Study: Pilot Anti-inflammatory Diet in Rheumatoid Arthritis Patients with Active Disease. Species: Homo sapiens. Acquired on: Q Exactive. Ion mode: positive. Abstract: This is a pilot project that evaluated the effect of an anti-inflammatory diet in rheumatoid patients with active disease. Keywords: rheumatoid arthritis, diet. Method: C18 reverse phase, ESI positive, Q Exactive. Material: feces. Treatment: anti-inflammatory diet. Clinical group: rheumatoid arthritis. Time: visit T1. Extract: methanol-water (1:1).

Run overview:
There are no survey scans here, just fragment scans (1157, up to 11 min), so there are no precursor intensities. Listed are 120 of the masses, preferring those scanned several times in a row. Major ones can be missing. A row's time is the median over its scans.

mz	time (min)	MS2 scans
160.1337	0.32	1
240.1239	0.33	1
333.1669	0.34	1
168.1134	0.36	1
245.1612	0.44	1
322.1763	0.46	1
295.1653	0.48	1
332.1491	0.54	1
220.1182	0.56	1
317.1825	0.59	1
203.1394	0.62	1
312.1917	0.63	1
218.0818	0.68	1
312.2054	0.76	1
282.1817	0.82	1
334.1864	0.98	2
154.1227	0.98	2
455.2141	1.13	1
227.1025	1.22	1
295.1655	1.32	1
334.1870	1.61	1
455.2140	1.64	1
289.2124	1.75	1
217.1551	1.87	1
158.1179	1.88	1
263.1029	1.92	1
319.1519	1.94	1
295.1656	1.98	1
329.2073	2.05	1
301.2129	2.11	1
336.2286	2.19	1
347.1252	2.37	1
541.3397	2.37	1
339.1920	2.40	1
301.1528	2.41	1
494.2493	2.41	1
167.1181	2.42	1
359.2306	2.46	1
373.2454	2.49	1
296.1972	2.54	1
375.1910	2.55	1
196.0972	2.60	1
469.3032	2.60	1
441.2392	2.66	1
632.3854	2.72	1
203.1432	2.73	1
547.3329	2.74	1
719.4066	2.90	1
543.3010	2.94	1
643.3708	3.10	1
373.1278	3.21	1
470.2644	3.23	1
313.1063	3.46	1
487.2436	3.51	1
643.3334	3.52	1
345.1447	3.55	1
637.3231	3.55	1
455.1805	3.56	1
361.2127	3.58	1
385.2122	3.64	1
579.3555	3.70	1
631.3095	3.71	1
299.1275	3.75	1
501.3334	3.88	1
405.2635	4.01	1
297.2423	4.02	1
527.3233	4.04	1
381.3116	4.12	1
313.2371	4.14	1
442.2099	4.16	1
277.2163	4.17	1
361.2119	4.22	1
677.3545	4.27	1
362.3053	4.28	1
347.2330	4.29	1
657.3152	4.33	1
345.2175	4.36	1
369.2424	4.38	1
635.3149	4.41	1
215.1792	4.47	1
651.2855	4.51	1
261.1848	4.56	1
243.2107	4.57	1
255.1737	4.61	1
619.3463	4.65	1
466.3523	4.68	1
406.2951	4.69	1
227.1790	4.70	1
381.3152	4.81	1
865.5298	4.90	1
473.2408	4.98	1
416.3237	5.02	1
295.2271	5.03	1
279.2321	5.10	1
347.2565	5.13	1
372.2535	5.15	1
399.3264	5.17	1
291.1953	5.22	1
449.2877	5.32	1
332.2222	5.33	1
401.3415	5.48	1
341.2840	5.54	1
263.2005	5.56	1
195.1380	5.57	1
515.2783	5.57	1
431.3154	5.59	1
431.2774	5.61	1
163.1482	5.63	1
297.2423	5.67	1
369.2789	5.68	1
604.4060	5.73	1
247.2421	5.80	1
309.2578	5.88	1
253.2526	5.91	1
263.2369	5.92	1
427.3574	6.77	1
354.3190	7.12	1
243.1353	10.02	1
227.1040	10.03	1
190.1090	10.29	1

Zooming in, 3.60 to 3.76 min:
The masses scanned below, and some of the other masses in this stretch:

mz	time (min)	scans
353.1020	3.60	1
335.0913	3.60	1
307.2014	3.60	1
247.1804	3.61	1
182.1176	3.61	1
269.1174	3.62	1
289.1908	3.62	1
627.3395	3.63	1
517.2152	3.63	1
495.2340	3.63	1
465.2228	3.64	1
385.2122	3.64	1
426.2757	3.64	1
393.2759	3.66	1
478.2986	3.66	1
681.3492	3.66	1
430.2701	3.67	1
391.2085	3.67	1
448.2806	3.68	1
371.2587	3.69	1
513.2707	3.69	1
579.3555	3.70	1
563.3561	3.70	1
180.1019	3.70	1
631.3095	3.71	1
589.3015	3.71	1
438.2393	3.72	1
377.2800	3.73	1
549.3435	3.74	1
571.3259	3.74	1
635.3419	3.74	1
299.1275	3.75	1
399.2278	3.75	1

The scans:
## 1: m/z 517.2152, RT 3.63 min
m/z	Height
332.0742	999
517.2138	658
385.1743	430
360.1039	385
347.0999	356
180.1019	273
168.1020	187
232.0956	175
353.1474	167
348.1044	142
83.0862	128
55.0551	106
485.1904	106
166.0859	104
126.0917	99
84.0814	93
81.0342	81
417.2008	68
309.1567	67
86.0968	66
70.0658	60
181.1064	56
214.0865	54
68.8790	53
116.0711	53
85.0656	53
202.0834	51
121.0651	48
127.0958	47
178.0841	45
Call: Mass differences fit CH4O to 485.1904, C5H8O4 to 385.1743. Small ions: 126.0917 C7H12NO+, 116.0711 C5H10NO2+, 86.0968 C5H12N+, 85.0656 C5H9O+, 84.0814 C5H10N+, 83.0862 C6H11+, 81.0342 C5H5O+, 70.0658 C4H8N+, 55.0551 C4H7+. No formula scored well. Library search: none.

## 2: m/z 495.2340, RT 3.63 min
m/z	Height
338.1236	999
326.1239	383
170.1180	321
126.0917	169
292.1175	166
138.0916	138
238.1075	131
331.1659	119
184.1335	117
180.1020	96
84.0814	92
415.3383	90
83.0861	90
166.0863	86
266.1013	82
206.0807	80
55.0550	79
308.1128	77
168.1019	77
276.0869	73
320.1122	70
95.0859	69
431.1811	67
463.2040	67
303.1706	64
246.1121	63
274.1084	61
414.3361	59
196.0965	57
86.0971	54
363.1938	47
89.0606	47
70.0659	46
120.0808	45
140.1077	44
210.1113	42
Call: Tentative composition C24H35N2O9+. Estimated probability 0.63.
Fragment ions: 55.0550: C4H7+; 70.0659: C4H8N+; 83.0861: C6H11+; 84.0814: C5H10N+; 86.0971: C5H12N+; 89.0606: C4H9O2+; 95.0859: C7H11+; 120.0808: C8H10N+; 126.0917: C7H12NO+; 138.0916: C8H12NO+; 140.1077: C8H14NO+; 166.0863: C9H12NO2+; 168.1019: C9H14NO2+; 170.1180: C9H16NO2+; 180.1020: C10H14NO2+; 184.1335: C10H18NO2+; 196.0965: C10H14NO3+; 206.0807: C11H12NO3+; 238.1075: C12H16NO4+; 246.1121: C14H16NO3+; 274.1084: C15H16NO4+; 276.0869: C14H14NO5+; 292.1175: C15H18NO5+; 303.1706: C17H23N2O3+; 308.1128: C15H18NO6+; 320.1122: C16H18NO6+; 326.1239: C15H20NO7+; 331.1659: C18H23N2O4+; 338.1236: C16H20NO7+; 363.1938: C19H27N2O5+; 431.1811: C22H27N2O7+

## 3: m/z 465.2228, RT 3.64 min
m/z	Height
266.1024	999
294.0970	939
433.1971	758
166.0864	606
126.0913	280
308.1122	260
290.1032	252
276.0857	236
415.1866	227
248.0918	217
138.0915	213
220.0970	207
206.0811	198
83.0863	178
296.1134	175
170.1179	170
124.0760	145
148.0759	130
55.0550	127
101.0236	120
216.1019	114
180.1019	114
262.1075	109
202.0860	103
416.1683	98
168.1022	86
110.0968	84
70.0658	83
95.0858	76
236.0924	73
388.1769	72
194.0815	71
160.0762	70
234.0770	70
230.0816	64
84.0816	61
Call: Mass differences fit CH4O to 433.1971. Small ions: 124.0760 C7H10NO+, 110.0968 C7H12N+, 101.0236 C4H5O3+, 95.0858 C7H11+, 84.0816 C5H10N+, 83.0863 C6H11+, 70.0658 C4H8N+, 55.0550 C4H7+. Candidate ion formulas, none certain: C23H33N2O8+, score 0.46. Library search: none.

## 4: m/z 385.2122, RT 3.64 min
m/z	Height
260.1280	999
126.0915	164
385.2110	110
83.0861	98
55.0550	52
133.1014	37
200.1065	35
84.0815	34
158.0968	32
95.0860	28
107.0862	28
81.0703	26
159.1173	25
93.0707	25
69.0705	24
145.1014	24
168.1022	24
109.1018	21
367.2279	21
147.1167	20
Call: Candidate ion formulas, none certain: C22H29N2O4+, score 0.68. The first would be C22H28N2O4 as [M+H]+. Under C22H29N2O4+: fragment formulas: 260.1280 C15H18NO3+, 126.0915 C7H12NO+, 83.0861 C6H11+, 55.0550 C4H7+. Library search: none.

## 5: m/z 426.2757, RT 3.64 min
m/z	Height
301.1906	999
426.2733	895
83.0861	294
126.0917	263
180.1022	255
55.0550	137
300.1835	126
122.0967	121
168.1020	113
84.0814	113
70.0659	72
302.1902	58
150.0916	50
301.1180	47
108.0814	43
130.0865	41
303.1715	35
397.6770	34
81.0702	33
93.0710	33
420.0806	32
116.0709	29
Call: Candidate ion formulas, none certain: C25H36N3O3+, score 0.60. The first would be C25H35N3O3 as [M+H]+. Under C25H36N3O3+: fragment formulas: 302.1902 C22H24N+, 301.1906 C18H25N2O2+, 180.1022 C10H14NO2+, 168.1020 C9H14NO2+, 150.0916 C9H12NO+, 130.0865 C6H12NO2+, 126.0917 C7H12NO+, 122.0967 C8H12N+, 108.0814 C7H10N+, 84.0814 C5H10N+, 83.0861 C6H11+, 70.0659 C4H8N+, 55.0550 C4H7+. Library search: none.

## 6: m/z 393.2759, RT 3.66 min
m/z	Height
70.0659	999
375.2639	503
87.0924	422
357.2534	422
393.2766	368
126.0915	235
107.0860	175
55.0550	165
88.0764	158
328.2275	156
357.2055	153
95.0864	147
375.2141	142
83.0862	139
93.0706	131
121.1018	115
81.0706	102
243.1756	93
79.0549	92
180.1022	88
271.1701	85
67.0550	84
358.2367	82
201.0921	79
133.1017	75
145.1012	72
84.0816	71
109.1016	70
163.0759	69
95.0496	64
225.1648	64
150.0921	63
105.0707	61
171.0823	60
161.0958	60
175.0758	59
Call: Likely formula C22H36N2O4 ([M+H]+, ion C22H37N2O4+). Estimated probability 0.82.
Fragment ions: 55.0550: C4H7+; 67.0550: C5H7+; 70.0659: C4H8N+; 79.0549: C6H7+; 81.0706: C6H9+; 83.0862: C6H11+; 84.0816: C5H10N+; 87.0924: C4H11N2+; 88.0764: C4H10NO+; 93.0706: C7H9+; 95.0496: C6H7O+; 95.0864: C7H11+; 105.0707: C8H9+; 107.0860: C8H11+; 109.1016: C8H13+; 121.1018: C9H13+; 126.0915: C7H12NO+; 133.1017: C10H13+; 145.1012: C11H13+; 150.0921: C9H12NO+; 161.0958: C11H13O+; 163.0759: C10H11O2+; 175.0758: C11H11O2+; 180.1022: C10H14NO2+; 201.0921: C13H13O2+; 243.1756: C17H23O+; 328.2275: C21H30NO2+; 357.2534: C22H33N2O2+; 375.2639: C22H35N2O3+; 393.2766: C22H37N2O4+ precursor

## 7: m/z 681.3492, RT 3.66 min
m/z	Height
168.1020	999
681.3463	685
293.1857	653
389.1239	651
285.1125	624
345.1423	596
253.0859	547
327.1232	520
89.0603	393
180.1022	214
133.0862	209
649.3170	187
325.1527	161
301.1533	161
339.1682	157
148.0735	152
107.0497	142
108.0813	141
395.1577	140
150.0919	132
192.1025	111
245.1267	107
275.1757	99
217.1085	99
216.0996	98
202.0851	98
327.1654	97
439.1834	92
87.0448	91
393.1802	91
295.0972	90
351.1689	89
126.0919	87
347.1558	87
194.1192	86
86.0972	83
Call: Small ions: 150.0919 C9H12NO+, 133.0862 C6H13O3+, 126.0919 C7H12NO+, 108.0813 C7H10N+, 107.0497 C7H7O+, 89.0603 C4H9O2+, 87.0448 C4H7O2+, 86.0972 C5H12N+. Commonly read as 133.0862 (polyethylene glycol unit), 89.0603 (polyethylene glycol unit), though other structures fit. No formula scored well. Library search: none.

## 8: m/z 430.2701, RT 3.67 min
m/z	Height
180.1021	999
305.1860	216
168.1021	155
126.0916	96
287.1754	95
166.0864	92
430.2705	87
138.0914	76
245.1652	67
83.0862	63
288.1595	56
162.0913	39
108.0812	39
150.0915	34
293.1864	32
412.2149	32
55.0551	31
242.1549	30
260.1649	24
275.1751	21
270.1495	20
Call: The ion is C24H36N3O4+. Estimated probability 0.96.
Fragment ions: 83.0862: C6H11+; 126.0916: C7H12NO+; 138.0914: C8H12NO+; 166.0864: C9H12NO2+; 168.1021: C9H14NO2+; 180.1021: C10H14NO2+; 245.1652: C15H21N2O+; 287.1754: C17H23N2O2+; 288.1595: C17H22NO3+; 305.1860: C17H25N2O3+; 430.2705: C24H36N3O4+ precursor

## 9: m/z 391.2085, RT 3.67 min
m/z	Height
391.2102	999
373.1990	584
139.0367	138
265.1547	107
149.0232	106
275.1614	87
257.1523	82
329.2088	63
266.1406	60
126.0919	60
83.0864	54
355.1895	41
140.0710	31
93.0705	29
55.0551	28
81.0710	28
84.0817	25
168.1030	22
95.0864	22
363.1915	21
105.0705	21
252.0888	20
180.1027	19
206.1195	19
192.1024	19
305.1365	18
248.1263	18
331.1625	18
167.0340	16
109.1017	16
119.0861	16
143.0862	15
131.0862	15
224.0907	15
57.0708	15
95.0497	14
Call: Likely formula C20H32O6 ([M+Na]+, ion C20H32NaO6+). Estimated probability 0.92.
Fragment ions: 55.0551: C4H7+; 81.0710: C6H9+; 83.0864: C6H11+; 93.0705: C7H9+; 139.0367: C5H8NaO3+; 149.0232: C8H5O3+; 257.1523: C15H22NaO2+; 275.1614: C15H24NaO3+; 329.2088: C19H30NaO3+; 373.1990: C20H30NaO5+; 391.2102: C20H32NaO6+ precursor

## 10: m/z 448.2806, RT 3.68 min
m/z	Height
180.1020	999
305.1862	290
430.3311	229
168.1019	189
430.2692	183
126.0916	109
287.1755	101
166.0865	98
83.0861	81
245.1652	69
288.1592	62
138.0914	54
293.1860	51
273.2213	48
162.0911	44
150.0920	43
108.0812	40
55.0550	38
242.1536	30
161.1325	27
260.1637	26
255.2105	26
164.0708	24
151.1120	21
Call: Tentative composition C24H38N3O5+. Estimated probability 0.61.
Fragment ions: 83.0861: C6H11+; 108.0812: C7H10N+; 126.0916: C7H12NO+; 138.0914: C8H12NO+; 150.0920: C9H12NO+; 162.0911: C10H12NO+; 166.0865: C9H12NO2+; 168.1019: C9H14NO2+; 180.1020: C10H14NO2+; 245.1652: C15H21N2O+; 273.2213: C19H29O+; 287.1755: C17H23N2O2+; 288.1592: C17H22NO3+; 293.1860: C16H25N2O3+; 305.1862: C17H25N2O3+; 430.2692: C24H36N3O4+

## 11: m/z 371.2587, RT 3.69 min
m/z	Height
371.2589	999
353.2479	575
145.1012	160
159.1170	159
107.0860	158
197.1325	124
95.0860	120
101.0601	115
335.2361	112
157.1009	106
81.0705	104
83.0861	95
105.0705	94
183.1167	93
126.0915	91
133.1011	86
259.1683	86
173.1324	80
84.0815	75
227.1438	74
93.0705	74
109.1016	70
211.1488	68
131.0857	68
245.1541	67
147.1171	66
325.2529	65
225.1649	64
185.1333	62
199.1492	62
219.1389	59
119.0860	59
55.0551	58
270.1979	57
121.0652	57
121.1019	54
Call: Mass differences fit H2O to 353.2479, CH2O2 to 325.2529. Small ions: 173.1324 C13H17+, 159.1170 C12H15+, 157.1009 C12H13+, 147.1171 C11H15+, 145.1012 C11H13+, 133.1011 C10H13+, 131.0857 C10H11+, 126.0915 C7H12NO+, 121.1019 C9H13+, 121.0652 C8H9O+, 119.0860 C9H11+, 109.1016 C8H13+, 107.0860 C8H11+, 105.0705 C8H9+, 101.0601 C5H9O2+, 95.0860 C7H11+, 93.0705 C7H9+, 84.0815 C5H10N+, 83.0861 C6H11+, 81.0705 C6H9+, 55.0551 C4H7+. No formula scored well. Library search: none.

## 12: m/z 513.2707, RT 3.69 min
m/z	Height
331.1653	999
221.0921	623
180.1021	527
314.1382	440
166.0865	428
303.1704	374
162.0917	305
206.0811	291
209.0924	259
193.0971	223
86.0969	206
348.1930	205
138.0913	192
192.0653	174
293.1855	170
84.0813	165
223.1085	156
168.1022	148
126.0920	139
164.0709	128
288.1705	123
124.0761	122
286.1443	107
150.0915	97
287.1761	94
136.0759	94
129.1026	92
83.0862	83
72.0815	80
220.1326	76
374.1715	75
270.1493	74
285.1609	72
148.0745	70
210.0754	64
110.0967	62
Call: Small ions: 150.0915 C9H12NO+, 136.0759 C8H10NO+, 129.1026 C6H13N2O+, 126.0920 C7H12NO+, 124.0761 C7H10NO+, 110.0967 C7H12N+, 86.0969 C5H12N+, 84.0813 C5H10N+, 83.0862 C6H11+, 72.0815 C4H10N+. Commonly read as 86.0969 (leucine or isoleucine immonium), 84.0813 (lysine or pipecolate immonium), though other structures fit. Candidate ion formulas, none certain: C27H37N4O6+, score 0.11. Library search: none.

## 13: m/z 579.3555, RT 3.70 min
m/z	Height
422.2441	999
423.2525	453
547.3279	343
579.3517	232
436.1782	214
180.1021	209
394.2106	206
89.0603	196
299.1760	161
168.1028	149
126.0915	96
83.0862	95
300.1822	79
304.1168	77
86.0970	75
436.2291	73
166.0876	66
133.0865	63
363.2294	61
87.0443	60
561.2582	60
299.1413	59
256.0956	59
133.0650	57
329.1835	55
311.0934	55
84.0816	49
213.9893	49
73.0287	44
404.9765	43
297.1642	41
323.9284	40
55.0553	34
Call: Tentative composition C33H47N4O5+. Estimated probability 0.75.
Fragment ions: 73.0287: C3H5O2+; 83.0862: C6H11+; 84.0816: C5H10N+; 86.0970: C5H12N+; 87.0443: C4H7O2+; 126.0915: C7H12NO+; 133.0650: C9H9O+; 166.0876: C9H12NO2+; 168.1028: C9H14NO2+; 180.1021: C10H14NO2+; 297.1642: C23H21+; 299.1760: C18H23N2O2+; 329.1835: C14H25N4O5+; 363.2294: C20H31N2O4+; 422.2441: C25H32N3O3+; 436.2291: C30H30NO2+; 547.3279: C32H43N4O4+; 579.3517: C33H47N4O5+ precursor

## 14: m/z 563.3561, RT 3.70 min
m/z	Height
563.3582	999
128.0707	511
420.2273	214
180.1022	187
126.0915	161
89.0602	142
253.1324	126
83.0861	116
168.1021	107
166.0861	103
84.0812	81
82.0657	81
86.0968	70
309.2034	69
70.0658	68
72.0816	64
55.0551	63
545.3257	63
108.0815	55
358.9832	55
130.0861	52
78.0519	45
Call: Small ions: 126.0915 C7H12NO+, 108.0815 C7H10N+, 89.0602 C4H9O2+, 86.0968 C5H12N+, 84.0812 C5H10N+, 83.0861 C6H11+, 82.0657 C5H8N+, 72.0816 C4H10N+, 70.0658 C4H8N+, 55.0551 C4H7+. Commonly read as 89.0602 (polyethylene glycol unit), 84.0812 (lysine or pipecolate immonium), though other structures fit. No formula scored well. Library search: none.

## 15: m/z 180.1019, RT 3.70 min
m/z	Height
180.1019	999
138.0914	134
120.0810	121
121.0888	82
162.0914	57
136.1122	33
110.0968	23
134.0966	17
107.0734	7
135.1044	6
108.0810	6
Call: The ion is C10H14NO2+. Estimated probability 0.99.
Fragment ions: 108.0810: C7H10N+; 110.0968: C7H12N+; 120.0810: C8H10N+; 121.0888: C8H11N+•; 134.0966: C9H12N+; 136.1122: C9H14N+; 138.0914: C8H12NO+; 162.0914: C10H12NO+; 180.1019: C10H14NO2+ precursor

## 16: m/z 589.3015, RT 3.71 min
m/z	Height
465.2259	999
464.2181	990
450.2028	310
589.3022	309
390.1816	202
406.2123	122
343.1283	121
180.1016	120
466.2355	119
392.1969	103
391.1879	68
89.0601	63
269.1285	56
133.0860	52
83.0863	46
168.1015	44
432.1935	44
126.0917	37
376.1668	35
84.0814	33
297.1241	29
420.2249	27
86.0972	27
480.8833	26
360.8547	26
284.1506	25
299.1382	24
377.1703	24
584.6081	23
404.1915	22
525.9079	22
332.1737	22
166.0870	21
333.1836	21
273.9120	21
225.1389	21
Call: Likely formula C33H40N4O6 ([M+H]+, ion C33H41N4O6+). Estimated probability 0.94. Likely class: Tetrapyrroles and derivatives.
Structure candidates for C33H40N4O6 [M+H]+, most likely first: CCC1=C(C)C(=CC2=NC(=Cc3[nH]c(CC4NC(=O)C(C)=C4CC)c(C)c3CCC(=O)O)C(CCC(=O)O)=C2C)NC1=O (in silico), p=0.14; not listed, p=0.86
Fragment ions: 83.0863: C6H11+; 168.1015: C9H14NO2+; 180.1016: C10H14NO2+; 269.1285: C16H17N2O2+; 343.1283: C18H19N2O5+; 390.1816: C23H24N3O3+; 392.1969: C23H26N3O3+; 406.2123: C24H28N3O3+; 432.1935: C25H26N3O4+; 450.2028: C25H28N3O5+; 464.2181: C26H30N3O5+; 465.2259: C26H31N3O5+•; 466.2355: C26H32N3O5+; 589.3022: C33H41N4O6+ precursor

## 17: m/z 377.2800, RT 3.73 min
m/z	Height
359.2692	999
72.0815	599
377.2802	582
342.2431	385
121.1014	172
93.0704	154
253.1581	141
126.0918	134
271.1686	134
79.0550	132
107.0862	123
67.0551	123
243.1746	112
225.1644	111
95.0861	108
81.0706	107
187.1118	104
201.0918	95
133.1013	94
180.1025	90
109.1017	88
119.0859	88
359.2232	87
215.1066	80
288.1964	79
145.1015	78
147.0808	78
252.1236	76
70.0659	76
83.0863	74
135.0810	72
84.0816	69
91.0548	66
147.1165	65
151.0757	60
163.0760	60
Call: Likely formula C22H36N2O3 ([M+H]+, ion C22H37N2O3+). Estimated probability 0.93.
Fragment ions: 67.0551: C5H7+; 70.0659: C4H8N+; 72.0815: C4H10N+; 79.0550: C6H7+; 81.0706: C6H9+; 83.0863: C6H11+; 84.0816: C5H10N+; 91.0548: C7H7+; 93.0704: C7H9+; 95.0861: C7H11+; 107.0862: C8H11+; 109.1017: C8H13+; 119.0859: C9H11+; 121.1014: C9H13+; 126.0918: C7H12NO+; 133.1013: C10H13+; 135.0810: C9H11O+; 145.1015: C11H13+; 147.0808: C10H11O+; 147.1165: C11H15+; 151.0757: C9H11O2+; 163.0760: C10H11O2+; 180.1025: C10H14NO2+; 187.1118: C13H15O+; 201.0918: C13H13O2+; 243.1746: C17H23O+; 288.1964: C18H26NO2+; 342.2431: C22H32NO2+; 359.2692: C22H35N2O2+; 377.2802: C22H37N2O3+ precursor

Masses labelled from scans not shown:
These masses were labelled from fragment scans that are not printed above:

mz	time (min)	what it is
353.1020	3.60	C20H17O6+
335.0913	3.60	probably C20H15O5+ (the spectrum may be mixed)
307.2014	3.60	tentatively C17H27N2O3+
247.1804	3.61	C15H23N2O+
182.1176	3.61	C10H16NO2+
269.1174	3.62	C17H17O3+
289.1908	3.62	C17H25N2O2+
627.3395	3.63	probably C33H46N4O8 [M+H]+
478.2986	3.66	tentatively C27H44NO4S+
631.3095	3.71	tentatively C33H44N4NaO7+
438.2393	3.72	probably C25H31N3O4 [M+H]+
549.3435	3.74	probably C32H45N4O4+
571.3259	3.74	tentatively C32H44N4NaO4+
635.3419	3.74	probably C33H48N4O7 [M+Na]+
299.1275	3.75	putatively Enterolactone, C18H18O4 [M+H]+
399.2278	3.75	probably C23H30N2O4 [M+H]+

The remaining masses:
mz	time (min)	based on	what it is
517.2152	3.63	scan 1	unlabelled
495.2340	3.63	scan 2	tentatively C24H35N2O9+
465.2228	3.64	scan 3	unlabelled
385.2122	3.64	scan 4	unlabelled
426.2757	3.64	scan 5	unlabelled
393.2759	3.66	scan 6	probably C22H36N2O4 [M+H]+
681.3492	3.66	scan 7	unlabelled
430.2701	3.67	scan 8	C24H36N3O4+
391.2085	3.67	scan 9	probably C20H32O6 [M+Na]+
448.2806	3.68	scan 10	tentatively C24H38N3O5+
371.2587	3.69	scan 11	unlabelled
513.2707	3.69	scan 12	unlabelled
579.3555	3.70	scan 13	tentatively C33H47N4O5+
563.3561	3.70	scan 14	unlabelled
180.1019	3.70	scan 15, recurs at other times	C10H14NO2+ (perhaps background, or a peak's tail)
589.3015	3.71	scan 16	probably C33H40N4O6 [M+H]+
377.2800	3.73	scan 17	probably C22H36N2O3 [M+H]+